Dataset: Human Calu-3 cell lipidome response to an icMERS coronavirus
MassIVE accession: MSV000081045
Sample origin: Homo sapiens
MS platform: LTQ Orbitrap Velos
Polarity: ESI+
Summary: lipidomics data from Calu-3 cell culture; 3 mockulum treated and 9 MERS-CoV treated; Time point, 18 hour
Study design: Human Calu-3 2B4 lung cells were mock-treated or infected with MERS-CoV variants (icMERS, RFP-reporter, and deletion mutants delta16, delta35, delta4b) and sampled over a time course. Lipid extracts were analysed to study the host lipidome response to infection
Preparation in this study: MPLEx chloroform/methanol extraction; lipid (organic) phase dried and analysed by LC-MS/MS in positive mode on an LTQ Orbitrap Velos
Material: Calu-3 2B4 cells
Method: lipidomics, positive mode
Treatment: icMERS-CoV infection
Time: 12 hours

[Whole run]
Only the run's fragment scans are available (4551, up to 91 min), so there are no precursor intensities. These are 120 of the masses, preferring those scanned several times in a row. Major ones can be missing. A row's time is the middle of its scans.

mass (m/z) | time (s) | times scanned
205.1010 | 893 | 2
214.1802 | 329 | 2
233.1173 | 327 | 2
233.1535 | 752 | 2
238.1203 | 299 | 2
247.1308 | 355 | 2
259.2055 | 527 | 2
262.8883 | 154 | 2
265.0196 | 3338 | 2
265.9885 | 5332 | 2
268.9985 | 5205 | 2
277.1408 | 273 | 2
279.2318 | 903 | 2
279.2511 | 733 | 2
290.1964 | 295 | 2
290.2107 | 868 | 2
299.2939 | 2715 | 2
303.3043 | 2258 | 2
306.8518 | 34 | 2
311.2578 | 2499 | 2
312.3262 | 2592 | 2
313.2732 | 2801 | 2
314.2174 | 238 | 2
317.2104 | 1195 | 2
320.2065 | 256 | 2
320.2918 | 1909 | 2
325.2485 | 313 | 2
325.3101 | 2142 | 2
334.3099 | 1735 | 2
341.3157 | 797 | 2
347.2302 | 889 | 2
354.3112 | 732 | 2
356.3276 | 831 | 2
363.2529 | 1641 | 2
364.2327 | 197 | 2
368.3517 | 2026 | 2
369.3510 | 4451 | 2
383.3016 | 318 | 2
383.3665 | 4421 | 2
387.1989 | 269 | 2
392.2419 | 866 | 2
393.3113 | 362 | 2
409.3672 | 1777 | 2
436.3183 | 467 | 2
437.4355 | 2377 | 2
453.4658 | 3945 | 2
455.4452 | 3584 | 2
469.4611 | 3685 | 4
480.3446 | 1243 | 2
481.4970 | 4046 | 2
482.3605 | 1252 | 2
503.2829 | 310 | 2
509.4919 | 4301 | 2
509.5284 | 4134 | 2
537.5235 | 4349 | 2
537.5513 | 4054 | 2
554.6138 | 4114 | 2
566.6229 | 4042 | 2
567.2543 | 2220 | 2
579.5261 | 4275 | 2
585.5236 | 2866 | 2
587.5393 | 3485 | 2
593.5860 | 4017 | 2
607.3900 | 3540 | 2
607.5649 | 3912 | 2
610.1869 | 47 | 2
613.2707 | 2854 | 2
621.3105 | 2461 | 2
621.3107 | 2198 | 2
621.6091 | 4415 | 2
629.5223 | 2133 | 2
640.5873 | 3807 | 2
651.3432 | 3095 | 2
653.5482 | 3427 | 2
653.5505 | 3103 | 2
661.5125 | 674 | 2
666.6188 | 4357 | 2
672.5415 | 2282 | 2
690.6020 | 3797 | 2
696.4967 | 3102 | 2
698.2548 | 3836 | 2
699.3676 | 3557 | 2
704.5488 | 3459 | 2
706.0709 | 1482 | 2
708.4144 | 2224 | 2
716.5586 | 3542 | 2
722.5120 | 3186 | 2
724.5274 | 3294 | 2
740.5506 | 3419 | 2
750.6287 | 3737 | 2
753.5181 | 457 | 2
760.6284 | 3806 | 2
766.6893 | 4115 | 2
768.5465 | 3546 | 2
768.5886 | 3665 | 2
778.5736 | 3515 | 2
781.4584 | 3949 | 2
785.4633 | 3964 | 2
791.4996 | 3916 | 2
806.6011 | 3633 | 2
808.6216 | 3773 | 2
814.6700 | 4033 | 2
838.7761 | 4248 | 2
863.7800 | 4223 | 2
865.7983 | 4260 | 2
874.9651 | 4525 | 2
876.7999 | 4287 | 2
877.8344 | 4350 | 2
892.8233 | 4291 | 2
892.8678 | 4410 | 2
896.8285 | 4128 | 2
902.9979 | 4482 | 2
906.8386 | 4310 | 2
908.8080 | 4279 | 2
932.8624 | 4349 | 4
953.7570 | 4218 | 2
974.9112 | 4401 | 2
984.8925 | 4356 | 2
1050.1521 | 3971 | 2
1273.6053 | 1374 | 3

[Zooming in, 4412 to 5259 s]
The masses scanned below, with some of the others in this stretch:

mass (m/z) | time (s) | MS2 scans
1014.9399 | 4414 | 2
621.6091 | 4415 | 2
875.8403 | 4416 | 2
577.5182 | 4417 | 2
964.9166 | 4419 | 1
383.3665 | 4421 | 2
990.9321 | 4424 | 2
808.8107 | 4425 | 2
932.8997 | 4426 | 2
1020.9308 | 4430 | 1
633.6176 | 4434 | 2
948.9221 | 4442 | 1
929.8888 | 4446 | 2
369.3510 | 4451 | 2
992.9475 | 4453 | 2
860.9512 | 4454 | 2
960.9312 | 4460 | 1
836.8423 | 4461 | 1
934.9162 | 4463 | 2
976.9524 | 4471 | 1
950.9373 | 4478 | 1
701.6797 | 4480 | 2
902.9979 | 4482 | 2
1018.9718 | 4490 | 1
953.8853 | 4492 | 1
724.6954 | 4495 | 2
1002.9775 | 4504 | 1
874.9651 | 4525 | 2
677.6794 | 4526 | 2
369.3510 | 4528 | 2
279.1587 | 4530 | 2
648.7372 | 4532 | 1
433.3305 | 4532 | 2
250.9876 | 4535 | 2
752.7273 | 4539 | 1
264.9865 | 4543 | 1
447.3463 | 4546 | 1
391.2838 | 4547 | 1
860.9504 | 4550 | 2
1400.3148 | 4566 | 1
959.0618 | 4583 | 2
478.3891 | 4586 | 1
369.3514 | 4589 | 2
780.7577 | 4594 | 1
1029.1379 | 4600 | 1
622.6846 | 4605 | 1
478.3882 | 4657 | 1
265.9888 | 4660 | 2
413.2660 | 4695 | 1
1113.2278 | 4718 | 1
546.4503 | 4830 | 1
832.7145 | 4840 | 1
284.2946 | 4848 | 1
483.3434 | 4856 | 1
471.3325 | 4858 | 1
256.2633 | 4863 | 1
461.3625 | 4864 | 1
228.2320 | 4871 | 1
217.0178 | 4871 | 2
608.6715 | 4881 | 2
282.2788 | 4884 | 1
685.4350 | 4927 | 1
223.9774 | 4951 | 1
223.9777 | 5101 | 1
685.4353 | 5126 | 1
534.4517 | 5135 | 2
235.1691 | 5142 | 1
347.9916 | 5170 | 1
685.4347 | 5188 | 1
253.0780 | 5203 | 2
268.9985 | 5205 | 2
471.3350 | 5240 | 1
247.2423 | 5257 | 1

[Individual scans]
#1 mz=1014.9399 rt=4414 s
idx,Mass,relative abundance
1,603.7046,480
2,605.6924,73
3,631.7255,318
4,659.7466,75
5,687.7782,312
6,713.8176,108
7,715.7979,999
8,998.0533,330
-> Ion formula probably C65H124NO6+. This scan alone may not settle the call.

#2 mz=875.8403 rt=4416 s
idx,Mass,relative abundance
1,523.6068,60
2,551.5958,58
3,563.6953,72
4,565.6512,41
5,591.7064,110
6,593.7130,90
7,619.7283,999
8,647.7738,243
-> The ion is C57H111O5+. This scan alone may not settle the call.

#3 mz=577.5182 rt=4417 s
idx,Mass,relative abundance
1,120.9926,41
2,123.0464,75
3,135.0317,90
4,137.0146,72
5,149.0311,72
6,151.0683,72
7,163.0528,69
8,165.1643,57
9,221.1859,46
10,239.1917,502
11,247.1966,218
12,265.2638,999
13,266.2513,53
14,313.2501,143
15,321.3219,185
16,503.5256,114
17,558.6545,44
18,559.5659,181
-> The ion is C37H69O4+. This scan alone may not settle the call. Some main peaks are unassigned, so the spectrum may be mixed.

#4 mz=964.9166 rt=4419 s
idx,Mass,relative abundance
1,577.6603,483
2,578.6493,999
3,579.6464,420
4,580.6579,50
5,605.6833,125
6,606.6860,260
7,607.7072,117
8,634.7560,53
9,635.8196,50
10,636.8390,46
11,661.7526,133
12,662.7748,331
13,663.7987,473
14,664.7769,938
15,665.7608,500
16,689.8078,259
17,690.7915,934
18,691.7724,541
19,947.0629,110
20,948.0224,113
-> Ion formula probably C61H120NO6+. What was isolated is the M+2 isotope of that ion.

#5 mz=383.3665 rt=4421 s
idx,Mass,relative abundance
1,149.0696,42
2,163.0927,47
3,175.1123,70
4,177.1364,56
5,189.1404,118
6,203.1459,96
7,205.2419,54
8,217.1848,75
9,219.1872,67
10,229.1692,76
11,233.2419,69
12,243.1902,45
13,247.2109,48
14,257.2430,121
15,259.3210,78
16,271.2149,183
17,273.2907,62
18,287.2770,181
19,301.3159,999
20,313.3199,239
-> The ion is C28H47+. This scan alone may not settle the call. Some main peaks are unassigned, so the spectrum may be mixed.

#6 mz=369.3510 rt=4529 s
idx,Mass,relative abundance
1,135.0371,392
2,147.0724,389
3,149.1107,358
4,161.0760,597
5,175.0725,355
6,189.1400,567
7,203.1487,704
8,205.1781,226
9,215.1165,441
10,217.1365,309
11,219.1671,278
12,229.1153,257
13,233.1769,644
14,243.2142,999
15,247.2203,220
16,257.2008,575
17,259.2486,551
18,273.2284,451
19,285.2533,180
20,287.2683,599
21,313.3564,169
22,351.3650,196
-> The ion is C27H45+. This scan alone may not settle the call. Some main peaks are unassigned, so the spectrum may be mixed.

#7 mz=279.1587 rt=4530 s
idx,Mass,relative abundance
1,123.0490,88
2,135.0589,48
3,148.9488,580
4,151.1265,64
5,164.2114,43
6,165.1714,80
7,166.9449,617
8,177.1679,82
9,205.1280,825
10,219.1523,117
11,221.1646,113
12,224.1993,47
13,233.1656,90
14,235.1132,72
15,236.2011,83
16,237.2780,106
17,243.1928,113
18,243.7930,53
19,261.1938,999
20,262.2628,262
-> The ion is C16H23O4+. This scan alone may not settle the call. Some main peaks are unassigned, so the spectrum may be mixed.

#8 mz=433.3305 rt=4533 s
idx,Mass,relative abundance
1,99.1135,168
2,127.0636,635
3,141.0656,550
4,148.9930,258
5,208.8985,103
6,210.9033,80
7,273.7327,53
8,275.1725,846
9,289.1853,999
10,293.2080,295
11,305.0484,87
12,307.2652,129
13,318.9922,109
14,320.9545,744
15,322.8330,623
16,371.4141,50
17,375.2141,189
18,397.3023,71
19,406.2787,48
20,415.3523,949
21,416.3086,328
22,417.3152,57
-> Ion formula probably C27H45O4+. This scan alone may not settle the call. Some main peaks are unassigned, so the spectrum may be mixed.

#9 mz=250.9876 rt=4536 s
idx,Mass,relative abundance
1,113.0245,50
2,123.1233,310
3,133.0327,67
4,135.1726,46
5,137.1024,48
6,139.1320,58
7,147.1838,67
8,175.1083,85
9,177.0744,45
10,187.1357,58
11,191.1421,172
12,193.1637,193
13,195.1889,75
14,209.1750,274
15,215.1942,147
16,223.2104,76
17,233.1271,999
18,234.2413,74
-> Reads as inorganic or metal-containing ion. This scan alone may not settle the call. (p = 0.78)

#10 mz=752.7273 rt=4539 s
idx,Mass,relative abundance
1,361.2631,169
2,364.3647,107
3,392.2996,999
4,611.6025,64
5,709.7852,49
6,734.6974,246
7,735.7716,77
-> The ion is C51H94NO2+. This scan alone may not settle the call. Some main peaks are unassigned, so the spectrum may be mixed.

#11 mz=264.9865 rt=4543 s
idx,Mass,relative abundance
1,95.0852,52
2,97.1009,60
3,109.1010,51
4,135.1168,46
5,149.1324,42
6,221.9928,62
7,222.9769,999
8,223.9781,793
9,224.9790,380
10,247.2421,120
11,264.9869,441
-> Mass differences fit C2H2O to 222.9769.

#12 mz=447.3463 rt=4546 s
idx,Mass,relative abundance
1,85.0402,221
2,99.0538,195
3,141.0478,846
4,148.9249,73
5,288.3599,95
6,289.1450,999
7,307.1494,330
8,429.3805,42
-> Ion formula probably C28H47O4+. This scan alone may not settle the call. Some main peaks are unassigned, so the spectrum may be mixed.

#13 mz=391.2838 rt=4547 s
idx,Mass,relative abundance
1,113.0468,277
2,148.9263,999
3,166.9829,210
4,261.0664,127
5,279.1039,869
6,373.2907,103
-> Ion formula probably C24H39O4+. This scan alone may not settle the call. Some main peaks are unassigned, so the spectrum may be mixed.

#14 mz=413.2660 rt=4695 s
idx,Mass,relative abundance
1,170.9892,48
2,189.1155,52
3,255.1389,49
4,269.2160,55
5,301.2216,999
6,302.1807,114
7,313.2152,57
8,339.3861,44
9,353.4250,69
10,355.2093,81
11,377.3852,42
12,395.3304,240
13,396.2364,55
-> Ion formula probably C24H38NaO4+. This scan alone may not settle the call.

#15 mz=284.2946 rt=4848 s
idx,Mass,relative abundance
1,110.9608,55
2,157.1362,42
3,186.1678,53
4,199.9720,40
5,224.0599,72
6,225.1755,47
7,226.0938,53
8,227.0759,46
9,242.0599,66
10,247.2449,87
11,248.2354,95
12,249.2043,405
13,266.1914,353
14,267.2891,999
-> Ion formula probably C18H38NO+. Some main peaks are unassigned, so the spectrum may be mixed.

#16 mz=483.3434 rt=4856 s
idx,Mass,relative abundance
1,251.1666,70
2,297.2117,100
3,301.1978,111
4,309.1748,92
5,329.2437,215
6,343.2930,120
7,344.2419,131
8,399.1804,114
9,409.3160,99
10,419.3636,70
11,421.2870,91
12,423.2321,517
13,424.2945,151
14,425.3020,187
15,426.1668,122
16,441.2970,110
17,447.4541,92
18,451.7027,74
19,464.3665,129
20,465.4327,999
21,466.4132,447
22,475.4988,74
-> Ion formula probably C29H48NaO4+. Another ion of the same compound would help confirm this.

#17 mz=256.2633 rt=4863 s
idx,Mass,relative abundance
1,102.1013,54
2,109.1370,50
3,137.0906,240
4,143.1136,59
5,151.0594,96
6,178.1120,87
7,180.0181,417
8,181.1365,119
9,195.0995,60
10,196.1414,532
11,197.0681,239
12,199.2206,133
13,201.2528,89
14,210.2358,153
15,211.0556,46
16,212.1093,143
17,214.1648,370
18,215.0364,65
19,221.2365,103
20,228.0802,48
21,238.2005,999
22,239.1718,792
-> Ion formula probably C16H34NO+. Some main peaks are unassigned, so the spectrum may be mixed.

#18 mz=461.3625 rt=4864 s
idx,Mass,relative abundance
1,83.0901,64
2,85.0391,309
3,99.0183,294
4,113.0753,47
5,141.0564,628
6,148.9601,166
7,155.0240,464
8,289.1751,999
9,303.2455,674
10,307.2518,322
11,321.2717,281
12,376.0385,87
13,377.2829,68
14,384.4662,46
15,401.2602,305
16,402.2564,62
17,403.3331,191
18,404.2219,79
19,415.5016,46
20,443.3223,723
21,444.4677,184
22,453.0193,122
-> Ion formula probably C29H49O4+. This scan alone may not settle the call. Some main peaks are unassigned, so the spectrum may be mixed.

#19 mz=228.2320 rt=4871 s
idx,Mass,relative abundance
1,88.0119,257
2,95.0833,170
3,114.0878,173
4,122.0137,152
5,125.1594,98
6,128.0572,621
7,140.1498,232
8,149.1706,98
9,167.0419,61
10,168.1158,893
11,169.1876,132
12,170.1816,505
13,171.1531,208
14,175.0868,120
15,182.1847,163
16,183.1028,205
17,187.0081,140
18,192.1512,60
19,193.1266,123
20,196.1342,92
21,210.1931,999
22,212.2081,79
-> Ion formula probably C14H30NO+. Some main peaks are unassigned, so the spectrum may be mixed.

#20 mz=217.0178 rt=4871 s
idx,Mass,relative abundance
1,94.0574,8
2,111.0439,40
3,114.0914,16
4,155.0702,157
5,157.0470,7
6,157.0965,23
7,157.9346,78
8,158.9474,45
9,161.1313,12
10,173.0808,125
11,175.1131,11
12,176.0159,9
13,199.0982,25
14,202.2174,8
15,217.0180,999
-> By mass alone: 111.0439 C6H7O2+.

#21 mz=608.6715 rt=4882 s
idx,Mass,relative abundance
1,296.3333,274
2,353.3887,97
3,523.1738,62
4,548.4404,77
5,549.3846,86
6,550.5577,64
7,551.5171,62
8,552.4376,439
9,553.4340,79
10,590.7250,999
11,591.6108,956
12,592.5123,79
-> Reads as inorganic or metal-containing ion. (p = 0.80)

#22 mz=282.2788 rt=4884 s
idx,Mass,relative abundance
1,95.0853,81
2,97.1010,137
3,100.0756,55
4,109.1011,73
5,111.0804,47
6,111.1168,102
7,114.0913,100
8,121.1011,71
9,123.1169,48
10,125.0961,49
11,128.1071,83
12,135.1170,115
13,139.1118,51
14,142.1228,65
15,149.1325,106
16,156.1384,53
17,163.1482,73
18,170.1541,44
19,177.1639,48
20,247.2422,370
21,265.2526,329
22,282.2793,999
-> A weak lead: FA 18:1 amide, C18H35NO, [M+H]+. (p = 0.61).
Fragment ions: 282.2793 C18H36NO+ (precursor); 265.2526 C18H33O+ (NH3 lost); 247.2422 C18H31+ (H2O + NH3 lost); 170.1541 C10H20NO+; 156.1384 C9H18NO+; 149.1325 C11H17+; 142.1228 C8H16NO+; 139.1118 C9H15O+; 135.1170 C10H15+; 128.1071 C7H14NO+; 125.0961 C8H13O+; 123.1169 C9H15+; 121.1011 C9H13+; 114.0913 C6H12NO+; 111.1168 C8H15+; 111.0804 C7H11O+; 109.1011 C8H13+; 100.0756 C5H10NO+; 97.1010 C7H13+; 95.0853 C7H11+

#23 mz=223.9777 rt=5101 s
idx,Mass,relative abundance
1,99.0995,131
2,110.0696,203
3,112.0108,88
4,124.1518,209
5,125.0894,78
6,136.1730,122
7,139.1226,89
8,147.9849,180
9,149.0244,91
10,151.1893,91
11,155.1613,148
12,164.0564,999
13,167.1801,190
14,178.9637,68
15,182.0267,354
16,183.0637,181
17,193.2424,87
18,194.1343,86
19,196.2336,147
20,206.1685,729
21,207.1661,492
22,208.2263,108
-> No annotation.

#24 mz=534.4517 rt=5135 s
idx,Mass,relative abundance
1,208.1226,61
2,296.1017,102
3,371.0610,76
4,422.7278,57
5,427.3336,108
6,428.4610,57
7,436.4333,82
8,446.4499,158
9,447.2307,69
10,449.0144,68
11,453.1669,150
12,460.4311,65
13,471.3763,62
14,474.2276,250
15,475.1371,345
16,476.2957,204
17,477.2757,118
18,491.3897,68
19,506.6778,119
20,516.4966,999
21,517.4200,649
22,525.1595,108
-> Ion formula probably C33H60NO4+.

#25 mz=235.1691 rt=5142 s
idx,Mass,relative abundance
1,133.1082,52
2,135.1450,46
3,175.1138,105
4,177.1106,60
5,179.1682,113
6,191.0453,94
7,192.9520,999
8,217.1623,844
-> Ion formula probably C15H23O2+. Some main peaks are unassigned, so the spectrum may be mixed.

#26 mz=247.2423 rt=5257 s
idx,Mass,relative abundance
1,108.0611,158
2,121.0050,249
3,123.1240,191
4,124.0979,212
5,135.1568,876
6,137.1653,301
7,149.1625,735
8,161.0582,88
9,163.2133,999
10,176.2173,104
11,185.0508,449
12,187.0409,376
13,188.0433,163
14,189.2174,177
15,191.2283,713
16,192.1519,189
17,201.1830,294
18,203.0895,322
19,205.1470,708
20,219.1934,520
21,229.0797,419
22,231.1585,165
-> Ion formula probably C18H31+. Possibly formed in the source. Some main peaks are unassigned, so the spectrum may be mixed.

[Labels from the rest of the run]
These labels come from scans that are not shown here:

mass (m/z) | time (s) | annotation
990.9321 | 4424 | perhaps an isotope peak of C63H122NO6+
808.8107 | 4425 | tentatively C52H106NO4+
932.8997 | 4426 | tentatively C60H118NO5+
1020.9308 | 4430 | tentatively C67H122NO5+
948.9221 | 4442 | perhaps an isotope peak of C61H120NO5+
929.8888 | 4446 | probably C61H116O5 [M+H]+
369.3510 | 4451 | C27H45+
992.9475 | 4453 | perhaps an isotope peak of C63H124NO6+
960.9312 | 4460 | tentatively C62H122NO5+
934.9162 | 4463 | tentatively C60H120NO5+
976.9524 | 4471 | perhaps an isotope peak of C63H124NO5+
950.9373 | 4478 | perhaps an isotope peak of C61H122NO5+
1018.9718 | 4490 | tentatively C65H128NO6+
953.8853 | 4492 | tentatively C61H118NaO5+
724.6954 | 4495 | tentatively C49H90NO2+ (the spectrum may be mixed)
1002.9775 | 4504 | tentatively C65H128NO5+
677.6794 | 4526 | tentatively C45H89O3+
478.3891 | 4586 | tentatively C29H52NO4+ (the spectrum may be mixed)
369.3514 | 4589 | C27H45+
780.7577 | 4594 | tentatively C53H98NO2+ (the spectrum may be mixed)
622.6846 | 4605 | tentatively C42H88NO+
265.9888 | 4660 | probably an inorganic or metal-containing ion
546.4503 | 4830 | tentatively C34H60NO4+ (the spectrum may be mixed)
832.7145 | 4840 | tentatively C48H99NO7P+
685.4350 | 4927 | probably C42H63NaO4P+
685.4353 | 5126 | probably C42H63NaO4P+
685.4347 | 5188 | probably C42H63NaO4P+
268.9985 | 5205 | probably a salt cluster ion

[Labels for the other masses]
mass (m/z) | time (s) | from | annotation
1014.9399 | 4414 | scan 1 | tentatively C65H124NO6+
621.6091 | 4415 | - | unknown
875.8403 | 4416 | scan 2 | probably C57H111O5+
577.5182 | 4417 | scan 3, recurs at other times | probably C37H69O4+ (the spectrum may be mixed) (perhaps background, or a peak's tail)
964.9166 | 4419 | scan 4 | perhaps an isotope peak of C61H120NO6+
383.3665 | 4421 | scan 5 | probably C28H47+ (the spectrum may be mixed)
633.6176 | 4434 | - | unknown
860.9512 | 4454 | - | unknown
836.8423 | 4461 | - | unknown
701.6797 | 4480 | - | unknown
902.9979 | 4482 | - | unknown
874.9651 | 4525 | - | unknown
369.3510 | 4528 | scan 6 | probably C27H45+ (the spectrum may be mixed)
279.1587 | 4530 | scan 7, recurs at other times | probably C16H23O4+ (the spectrum may be mixed) (perhaps background, or a peak's tail)
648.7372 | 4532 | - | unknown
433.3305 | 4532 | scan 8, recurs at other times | tentatively C27H45O4+ (the spectrum may be mixed) (perhaps background, or a peak's tail)
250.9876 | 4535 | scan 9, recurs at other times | probably an inorganic or metal-containing ion (perhaps background, or a peak's tail)
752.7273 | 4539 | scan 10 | probably C51H94NO2+ (the spectrum may be mixed)
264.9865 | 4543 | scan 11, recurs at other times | unknown (perhaps background, or a peak's tail)
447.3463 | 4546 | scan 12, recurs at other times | tentatively C28H47O4+ (the spectrum may be mixed) (perhaps background, or a peak's tail)
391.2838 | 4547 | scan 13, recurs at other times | tentatively C24H39O4+ (the spectrum may be mixed) (perhaps background, or a peak's tail)
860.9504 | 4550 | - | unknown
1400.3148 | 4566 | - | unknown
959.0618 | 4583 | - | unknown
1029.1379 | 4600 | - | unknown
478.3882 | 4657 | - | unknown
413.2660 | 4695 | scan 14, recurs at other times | tentatively C24H38NaO4+ (perhaps background, or a peak's tail)
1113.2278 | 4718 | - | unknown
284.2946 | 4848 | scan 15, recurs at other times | tentatively C18H38NO+ (the spectrum may be mixed) (perhaps background, or a peak's tail)
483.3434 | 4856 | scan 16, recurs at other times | tentatively C29H48NaO4+ (perhaps background, or a peak's tail)
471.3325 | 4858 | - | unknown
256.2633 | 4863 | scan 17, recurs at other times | tentatively C16H34NO+ (the spectrum may be mixed) (perhaps background, or a peak's tail)
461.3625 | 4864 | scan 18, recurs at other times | tentatively C29H49O4+ (the spectrum may be mixed) (perhaps background, or a peak's tail)
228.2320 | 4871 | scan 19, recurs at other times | tentatively C14H30NO+ (the spectrum may be mixed) (perhaps background, or a peak's tail)
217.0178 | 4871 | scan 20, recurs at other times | unknown (perhaps background, or a peak's tail)
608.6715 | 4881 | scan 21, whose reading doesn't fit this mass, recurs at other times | unknown (perhaps background, or a peak's tail)
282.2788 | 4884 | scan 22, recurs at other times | tentatively FA 18:1 amide, C18H35NO [M+H]+, usually a lab contaminant (perhaps background, or a peak's tail)
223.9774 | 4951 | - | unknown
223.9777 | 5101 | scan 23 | unknown
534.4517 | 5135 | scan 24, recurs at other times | tentatively C33H60NO4+ (perhaps background, or a peak's tail)
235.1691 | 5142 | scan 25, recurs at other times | tentatively C15H23O2+ (the spectrum may be mixed) (perhaps background, or a peak's tail)
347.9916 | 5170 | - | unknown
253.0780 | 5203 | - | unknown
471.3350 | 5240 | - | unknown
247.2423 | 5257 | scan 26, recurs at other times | tentatively C18H31+ (the spectrum may be mixed) (perhaps background, or a peak's tail)